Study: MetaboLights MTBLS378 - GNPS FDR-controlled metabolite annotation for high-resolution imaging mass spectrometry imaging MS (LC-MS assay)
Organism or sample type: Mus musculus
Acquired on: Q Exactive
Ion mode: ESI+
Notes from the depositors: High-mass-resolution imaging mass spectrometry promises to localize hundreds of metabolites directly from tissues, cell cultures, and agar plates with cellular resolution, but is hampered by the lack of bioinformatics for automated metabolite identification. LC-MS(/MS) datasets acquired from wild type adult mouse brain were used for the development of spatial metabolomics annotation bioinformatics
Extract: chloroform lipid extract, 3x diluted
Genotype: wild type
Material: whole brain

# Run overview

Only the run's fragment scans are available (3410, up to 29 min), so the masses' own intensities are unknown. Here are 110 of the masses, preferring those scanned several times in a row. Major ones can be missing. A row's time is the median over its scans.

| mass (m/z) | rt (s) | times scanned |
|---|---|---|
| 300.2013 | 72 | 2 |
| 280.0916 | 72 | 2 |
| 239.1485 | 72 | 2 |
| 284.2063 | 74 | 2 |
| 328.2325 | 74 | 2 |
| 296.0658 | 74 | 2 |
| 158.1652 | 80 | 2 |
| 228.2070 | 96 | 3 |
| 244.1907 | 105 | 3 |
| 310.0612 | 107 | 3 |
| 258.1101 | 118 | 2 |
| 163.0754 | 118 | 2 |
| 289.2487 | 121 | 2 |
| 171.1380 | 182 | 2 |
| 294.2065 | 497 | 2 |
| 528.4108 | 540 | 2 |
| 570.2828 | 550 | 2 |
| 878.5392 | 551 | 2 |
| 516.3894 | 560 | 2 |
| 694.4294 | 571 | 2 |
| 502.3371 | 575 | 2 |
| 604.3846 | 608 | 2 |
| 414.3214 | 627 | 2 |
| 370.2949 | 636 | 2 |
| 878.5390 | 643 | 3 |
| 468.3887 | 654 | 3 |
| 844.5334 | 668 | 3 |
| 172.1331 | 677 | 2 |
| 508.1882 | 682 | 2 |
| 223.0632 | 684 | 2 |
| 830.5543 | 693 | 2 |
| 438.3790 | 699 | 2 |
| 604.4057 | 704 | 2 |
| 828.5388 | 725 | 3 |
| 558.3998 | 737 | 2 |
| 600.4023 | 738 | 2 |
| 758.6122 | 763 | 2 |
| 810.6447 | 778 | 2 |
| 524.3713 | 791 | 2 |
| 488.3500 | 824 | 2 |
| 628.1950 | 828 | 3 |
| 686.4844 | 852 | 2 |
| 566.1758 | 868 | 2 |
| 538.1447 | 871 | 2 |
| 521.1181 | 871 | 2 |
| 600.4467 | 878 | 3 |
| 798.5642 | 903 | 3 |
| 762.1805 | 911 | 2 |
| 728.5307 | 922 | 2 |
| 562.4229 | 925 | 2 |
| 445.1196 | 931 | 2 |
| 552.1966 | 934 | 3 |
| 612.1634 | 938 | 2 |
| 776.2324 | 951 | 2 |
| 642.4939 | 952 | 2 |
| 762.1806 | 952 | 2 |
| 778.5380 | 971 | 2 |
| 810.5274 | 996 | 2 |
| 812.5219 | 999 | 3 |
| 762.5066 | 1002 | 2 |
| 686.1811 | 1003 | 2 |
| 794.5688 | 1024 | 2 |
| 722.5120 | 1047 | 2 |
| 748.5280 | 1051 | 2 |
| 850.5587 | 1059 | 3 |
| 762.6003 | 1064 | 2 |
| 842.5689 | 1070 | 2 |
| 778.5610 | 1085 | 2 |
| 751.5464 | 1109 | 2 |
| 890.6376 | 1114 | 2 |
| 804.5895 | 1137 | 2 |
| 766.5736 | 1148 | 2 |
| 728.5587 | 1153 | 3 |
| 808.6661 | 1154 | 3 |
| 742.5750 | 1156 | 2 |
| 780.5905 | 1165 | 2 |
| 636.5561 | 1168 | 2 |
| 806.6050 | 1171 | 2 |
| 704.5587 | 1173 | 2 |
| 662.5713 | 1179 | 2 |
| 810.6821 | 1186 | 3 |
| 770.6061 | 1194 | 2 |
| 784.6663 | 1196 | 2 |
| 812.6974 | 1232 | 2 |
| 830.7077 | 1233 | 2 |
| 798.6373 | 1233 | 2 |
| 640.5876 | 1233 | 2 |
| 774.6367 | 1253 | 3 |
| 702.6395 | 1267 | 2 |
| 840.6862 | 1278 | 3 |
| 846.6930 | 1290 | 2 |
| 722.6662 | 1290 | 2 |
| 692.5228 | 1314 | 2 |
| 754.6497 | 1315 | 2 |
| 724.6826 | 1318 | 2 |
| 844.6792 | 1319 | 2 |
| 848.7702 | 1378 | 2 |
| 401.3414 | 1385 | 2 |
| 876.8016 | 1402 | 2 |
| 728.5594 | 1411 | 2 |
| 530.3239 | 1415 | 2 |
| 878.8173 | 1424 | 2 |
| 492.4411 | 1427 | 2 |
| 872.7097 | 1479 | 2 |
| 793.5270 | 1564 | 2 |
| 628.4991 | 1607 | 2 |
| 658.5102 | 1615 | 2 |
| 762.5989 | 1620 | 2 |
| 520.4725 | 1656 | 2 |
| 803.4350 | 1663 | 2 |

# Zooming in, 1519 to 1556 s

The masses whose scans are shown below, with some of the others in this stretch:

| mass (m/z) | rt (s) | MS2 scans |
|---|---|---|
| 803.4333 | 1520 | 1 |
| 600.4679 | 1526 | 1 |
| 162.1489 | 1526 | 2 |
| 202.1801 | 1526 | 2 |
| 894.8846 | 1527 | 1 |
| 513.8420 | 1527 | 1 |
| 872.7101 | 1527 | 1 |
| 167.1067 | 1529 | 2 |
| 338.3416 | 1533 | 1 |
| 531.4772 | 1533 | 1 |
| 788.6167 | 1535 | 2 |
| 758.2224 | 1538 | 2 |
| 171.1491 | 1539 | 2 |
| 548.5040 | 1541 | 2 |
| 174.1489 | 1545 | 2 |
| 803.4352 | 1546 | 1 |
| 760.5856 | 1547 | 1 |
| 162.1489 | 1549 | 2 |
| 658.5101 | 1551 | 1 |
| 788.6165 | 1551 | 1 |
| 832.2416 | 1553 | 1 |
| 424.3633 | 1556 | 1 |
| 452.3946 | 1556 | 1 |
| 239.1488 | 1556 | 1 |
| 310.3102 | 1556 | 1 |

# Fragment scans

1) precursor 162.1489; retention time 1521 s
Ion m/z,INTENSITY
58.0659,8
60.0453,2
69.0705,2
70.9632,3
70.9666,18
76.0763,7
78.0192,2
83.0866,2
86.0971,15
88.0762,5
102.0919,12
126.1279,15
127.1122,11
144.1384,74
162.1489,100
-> The ion is C8H20NO2+. Confidence 0.99.
Peak formulas, by exact mass: 162.1489 C8H20NO2+ (precursor); 144.1384 C8H18NO+; 127.1122 C8H15O+; 126.1279 C8H16N+; 102.0919 C5H12NO+; 88.0762 C4H10NO+; 86.0971 C5H12N+; 76.0763 C3H10NO+; 58.0659 C3H8N+

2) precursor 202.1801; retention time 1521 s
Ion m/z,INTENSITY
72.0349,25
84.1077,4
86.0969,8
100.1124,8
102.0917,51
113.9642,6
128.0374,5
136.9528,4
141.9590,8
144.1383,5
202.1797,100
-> The ion is C11H24NO2+. Confidence 0.99.
Ranked candidates: Cyclohexyl isovalerate, CC(C)CC(=O)OC1CCCCC1 as [M+NH4]+ 18%; 4-Hydroxy-1-(2-hydroxyethyl)-2,2,6,6-tetramethylpiperidine, CC1(C)CC(O)CC(C)(C)N1CCO as [M+H]+ 4%; 2-Hexenyl 2-methylbutyrate, CCCC=CCOC(=O)C(C)CC as [M+NH4]+ 3%; other 75%
Peak formulas, by exact mass: 202.1797 C11H24NO2+ (precursor); 144.1383 C8H18NO+; 102.0917 C5H12NO+; 100.1124 C6H14N+; 86.0969 C5H12N+

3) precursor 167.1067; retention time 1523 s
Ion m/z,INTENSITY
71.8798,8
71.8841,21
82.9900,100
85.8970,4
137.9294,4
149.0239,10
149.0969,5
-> Tentative composition C10H15O2+. This scan alone may not settle the call. Much of the strong signal is not assigned to this ion.

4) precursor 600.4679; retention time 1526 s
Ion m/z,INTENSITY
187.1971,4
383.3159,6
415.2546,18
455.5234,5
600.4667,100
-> [M+NH4]+ of C30H62O10; a weak lead is Polidocanol, CCCCCCCCCCCCOCCOCCOCCOCCOCCOCCOCCOCCOCCO or something close to it. This scan alone may not settle the call. Confidence 0.63.
Peak formulas, by exact mass: 600.4667 C30H66NO10+ (precursor); 415.2546 C18H39O10+

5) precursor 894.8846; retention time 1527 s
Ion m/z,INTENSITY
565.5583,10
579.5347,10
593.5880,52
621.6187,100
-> Tentative composition C57H116NO5+.
Peak formulas, by exact mass: 621.6187 C41H81O3+; 593.5880 C39H77O3+; 565.5583 C37H73O3+

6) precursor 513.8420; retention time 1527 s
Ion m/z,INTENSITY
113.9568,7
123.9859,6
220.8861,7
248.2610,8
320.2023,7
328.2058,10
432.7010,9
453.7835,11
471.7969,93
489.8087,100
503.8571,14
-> Likely inorganic or metal-containing ion. Confidence 0.80.

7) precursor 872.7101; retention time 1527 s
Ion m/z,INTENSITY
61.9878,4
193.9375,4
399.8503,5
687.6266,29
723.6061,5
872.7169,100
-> Tentative composition C50H99NO8P+. This scan alone may not settle the call. Confidence 0.73.
Peak formulas, by exact mass: 872.7169 C50H99NO8P+ (precursor); 723.6061 C44H84O5P+; 687.6266 C45H83O4+

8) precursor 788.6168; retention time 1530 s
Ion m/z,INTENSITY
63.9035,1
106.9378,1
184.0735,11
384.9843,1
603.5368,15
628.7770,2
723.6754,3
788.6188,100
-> Lipid: PC 36:1 (C44H86NO8P, [M+H]+). Only the total of carbons and double bonds is known.
Peak formulas, by exact mass: 788.6188 C44H87NO8P+ (precursor); 603.5368 C39H71O4+; 184.0735 C5H15NO4P+

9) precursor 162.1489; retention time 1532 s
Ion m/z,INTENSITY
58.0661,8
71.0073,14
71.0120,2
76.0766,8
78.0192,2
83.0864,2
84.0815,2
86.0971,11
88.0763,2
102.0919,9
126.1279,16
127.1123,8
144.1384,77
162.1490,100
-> The ion is C8H20NO2+. Confidence 0.99.
Peak formulas, by exact mass: 162.1490 C8H20NO2+ (precursor); 144.1384 C8H18NO+; 127.1123 C8H15O+; 126.1279 C8H16N+; 102.0919 C5H12NO+; 86.0971 C5H12N+; 76.0766 C3H10NO+; 58.0661 C3H8N+

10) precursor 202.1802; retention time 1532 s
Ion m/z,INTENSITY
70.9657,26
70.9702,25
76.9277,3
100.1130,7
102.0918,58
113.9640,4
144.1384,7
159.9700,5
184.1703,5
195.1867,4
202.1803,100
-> The ion is C11H24NO2+. This scan alone may not settle the call. Confidence 0.98.
Ranked candidates for C11H20O2 [M+NH4]+: Cyclohexyl isovalerate, CC(C)CC(=O)OC1CCCCC1 25%; other 75%
Peak formulas, by exact mass: 202.1803 C11H24NO2+ (precursor); 184.1703 C11H22NO+; 144.1384 C8H18NO+; 102.0918 C5H12NO+; 100.1130 C6H14N+

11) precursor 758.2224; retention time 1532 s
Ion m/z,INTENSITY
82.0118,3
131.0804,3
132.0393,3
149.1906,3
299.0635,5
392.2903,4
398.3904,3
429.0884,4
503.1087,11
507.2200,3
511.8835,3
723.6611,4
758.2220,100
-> Likely siloxane background ion. This scan alone may not settle the call. Confidence 0.93.

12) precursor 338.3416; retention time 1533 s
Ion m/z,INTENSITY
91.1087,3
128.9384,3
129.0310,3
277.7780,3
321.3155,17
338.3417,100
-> The ion is C22H44NO+. Confidence 0.95.
Peak formulas, by exact mass: 338.3417 C22H44NO+ (precursor); 321.3155 C22H41O+

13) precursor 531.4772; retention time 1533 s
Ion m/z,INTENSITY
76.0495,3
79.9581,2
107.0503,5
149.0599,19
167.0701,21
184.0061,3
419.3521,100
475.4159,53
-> [M+H]+ of C35H62O3; probably Irganox 1076, CCCCCCCCCCCCCCCCCCOC(=O)CCc1cc(C(C)(C)C)c(O)c(C(C)(C)C)c1 or a near isomer. Confidence 0.89.
Ranked candidates for C35H62O3 [M+H]+: Irganox 1076, CCCCCCCCCCCCCCCCCCOC(=O)CCc1cc(C(C)(C)C)c(O)c(C(C)(C)C)c1 38%; other 62%
Peak formulas, by exact mass: 475.4159 C31H55O3+; 419.3521 C27H47O3+; 167.0701 C9H11O3+; 149.0599 C9H9O2+; 107.0503 C7H7O+

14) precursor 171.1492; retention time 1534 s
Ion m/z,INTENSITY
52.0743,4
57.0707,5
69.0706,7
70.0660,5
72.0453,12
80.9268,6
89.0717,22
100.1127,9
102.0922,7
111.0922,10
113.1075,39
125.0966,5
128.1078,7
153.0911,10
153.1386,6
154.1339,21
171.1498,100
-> C9H19N2O+; most likely C9H18N2O as [M+H]+. No structure assigned. Confidence 0.85.
Peak formulas, by exact mass: 171.1498 C9H19N2O+ (precursor); 153.1386 C9H17N2+; 128.1078 C7H14NO+; 125.0966 C8H13O+; 113.1075 C6H13N2+; 111.0922 C6H11N2+; 102.0922 C5H12NO+; 100.1127 C6H14N+; 89.0717 C3H9N2O+; 72.0453 C3H6NO+; 70.0660 C4H8N+; 69.0706 C5H9+; 57.0707 C4H9+

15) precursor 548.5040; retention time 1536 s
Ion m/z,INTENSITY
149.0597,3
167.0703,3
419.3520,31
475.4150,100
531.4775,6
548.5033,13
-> The ion is C35H66NO3+. Confidence 1.00. Likely class: Fatty Acyls.
Peak formulas, by exact mass: 548.5033 C35H66NO3+ (precursor); 531.4775 C35H63O3+; 475.4150 C31H55O3+; 419.3520 C27H47O3+

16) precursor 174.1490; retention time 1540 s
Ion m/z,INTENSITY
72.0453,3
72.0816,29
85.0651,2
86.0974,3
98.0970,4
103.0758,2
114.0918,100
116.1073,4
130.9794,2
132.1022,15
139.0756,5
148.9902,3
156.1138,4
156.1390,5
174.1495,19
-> C9H20NO2+; most likely C9H19NO2 as [M+H]+. No structure assigned. Confidence 0.98.
Ranked candidates for C9H19NO2 [M+H]+: CC(=O)CC(C)NC(C)(C)CO (in silico) 14%; other 86%
Peak formulas, by exact mass: 174.1495 C9H20NO2+ (precursor); 156.1390 C9H18NO+; 132.1022 C6H14NO2+; 114.0918 C6H12NO+; 98.0970 C6H12N+; 72.0816 C4H10N+

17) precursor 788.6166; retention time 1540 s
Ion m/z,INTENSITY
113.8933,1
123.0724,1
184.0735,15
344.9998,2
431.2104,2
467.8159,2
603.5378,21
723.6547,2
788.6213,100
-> Lipid: PC 36:1 (C44H86NO8P, [M+H]+).
Peak formulas, by exact mass: 788.6213 C44H87NO8P+ (precursor); 603.5378 C39H71O4+; 184.0735 C5H15NO4P+

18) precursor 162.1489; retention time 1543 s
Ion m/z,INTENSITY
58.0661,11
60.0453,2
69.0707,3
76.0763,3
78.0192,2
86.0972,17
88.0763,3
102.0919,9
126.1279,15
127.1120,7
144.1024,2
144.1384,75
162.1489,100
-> The ion is C8H20NO2+. Confidence 0.99.
Peak formulas, by exact mass: 162.1489 C8H20NO2+ (precursor); 144.1384 C8H18NO+; 127.1120 C8H15O+; 126.1279 C8H16N+; 102.0919 C5H12NO+; 88.0763 C4H10NO+; 86.0972 C5H12N+; 58.0661 C3H8N+

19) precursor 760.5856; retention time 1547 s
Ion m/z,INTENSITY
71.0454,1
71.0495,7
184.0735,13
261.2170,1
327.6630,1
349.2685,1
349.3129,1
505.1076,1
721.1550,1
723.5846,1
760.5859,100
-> phosphatidylcholine; PC 34:1; C42H82NO8P; [M+H]+.
Peak formulas, by exact mass: 760.5859 C42H83NO8P+ (precursor); 349.3129 C23H41O2+; 184.0735 C5H15NO4P+; 71.0495 C4H7O+

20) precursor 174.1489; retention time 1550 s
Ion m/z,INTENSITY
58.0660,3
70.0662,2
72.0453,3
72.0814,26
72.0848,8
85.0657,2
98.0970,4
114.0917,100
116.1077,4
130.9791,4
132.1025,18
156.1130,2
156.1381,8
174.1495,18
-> C9H20NO2+; most likely C9H19NO2 as [M+H]+. No structure assigned. Confidence 0.97.
Ranked candidates for C9H19NO2 [M+H]+: CC(=O)CC(C)NC(C)(C)CO (in silico) 14%; other 86%
Peak formulas, by exact mass: 174.1495 C9H20NO2+ (precursor); 156.1381 C9H18NO+; 132.1025 C6H14NO2+; 114.0917 C6H12NO+; 72.0814 C4H10N+

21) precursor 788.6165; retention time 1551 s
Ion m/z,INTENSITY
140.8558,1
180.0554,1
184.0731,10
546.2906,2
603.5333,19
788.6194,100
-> Level 3: PC 36:1 | C44H86NO8P | [M+H]+.
Peak formulas, by exact mass: 788.6194 C44H87NO8P+ (precursor); 603.5333 C39H71O4+; 184.0731 C5H15NO4P+

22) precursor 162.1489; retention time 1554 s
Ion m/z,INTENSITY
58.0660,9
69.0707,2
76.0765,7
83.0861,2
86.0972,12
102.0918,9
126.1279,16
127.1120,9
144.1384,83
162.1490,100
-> The ion is C8H20NO2+. Confidence 0.99.
Peak formulas, by exact mass: 162.1490 C8H20NO2+ (precursor); 144.1384 C8H18NO+; 127.1120 C8H15O+; 126.1279 C8H16N+; 102.0918 C5H12NO+; 86.0972 C5H12N+; 76.0765 C3H10NO+; 58.0660 C3H8N+

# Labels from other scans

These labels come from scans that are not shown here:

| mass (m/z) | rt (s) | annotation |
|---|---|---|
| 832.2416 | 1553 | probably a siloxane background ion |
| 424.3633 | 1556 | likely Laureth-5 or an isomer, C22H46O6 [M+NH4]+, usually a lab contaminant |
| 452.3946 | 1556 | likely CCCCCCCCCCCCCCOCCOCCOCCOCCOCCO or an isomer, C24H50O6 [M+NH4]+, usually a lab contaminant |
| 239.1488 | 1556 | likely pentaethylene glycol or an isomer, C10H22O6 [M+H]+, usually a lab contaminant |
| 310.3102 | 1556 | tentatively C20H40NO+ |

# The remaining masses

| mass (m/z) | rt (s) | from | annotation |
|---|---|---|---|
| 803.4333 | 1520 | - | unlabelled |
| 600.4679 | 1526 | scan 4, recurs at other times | tentatively Polidocanol or an isomer, C30H62O10 [M+NH4]+, usually a lab contaminant (perhaps background, or a peak's tail) |
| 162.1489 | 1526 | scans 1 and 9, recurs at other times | C8H20NO2+ (perhaps background, or a peak's tail) |
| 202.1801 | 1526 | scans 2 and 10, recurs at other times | C11H24NO2+ (perhaps background, or a peak's tail) |
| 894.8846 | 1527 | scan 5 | tentatively C57H116NO5+ |
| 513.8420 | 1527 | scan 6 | probably an inorganic or metal-containing ion |
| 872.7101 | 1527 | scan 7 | tentatively C50H99NO8P+ |
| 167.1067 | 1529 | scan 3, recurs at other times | tentatively C10H15O2+ (the spectrum may be mixed) (perhaps background, or a peak's tail) |
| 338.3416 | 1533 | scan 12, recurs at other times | C22H44NO+ (perhaps background, or a peak's tail) |
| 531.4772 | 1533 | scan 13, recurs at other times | likely Irganox 1076 or an isomer, C35H62O3 [M+H]+, usually a lab contaminant (perhaps background, or a peak's tail) |
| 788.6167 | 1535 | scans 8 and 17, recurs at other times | PC 36:1, C44H86NO8P [M+H]+ (perhaps background, or a peak's tail) |
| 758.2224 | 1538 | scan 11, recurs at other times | probably a siloxane background ion (perhaps background, or a peak's tail) |
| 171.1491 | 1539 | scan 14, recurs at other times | probably C9H18N2O [M+H]+ (perhaps background, or a peak's tail) |
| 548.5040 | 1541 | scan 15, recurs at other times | C35H66NO3+ (perhaps background, or a peak's tail) |
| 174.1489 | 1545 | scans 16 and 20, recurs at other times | probably C9H19NO2 [M+H]+ (perhaps background, or a peak's tail) |
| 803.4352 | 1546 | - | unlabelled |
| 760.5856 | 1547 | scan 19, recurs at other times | PC 34:1, C42H82NO8P [M+H]+ (perhaps background, or a peak's tail) |
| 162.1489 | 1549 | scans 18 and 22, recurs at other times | C8H20NO2+ (perhaps background, or a peak's tail) |
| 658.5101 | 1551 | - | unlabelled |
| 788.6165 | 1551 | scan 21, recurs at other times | PC 36:1, C44H86NO8P [M+H]+ (perhaps background, or a peak's tail) |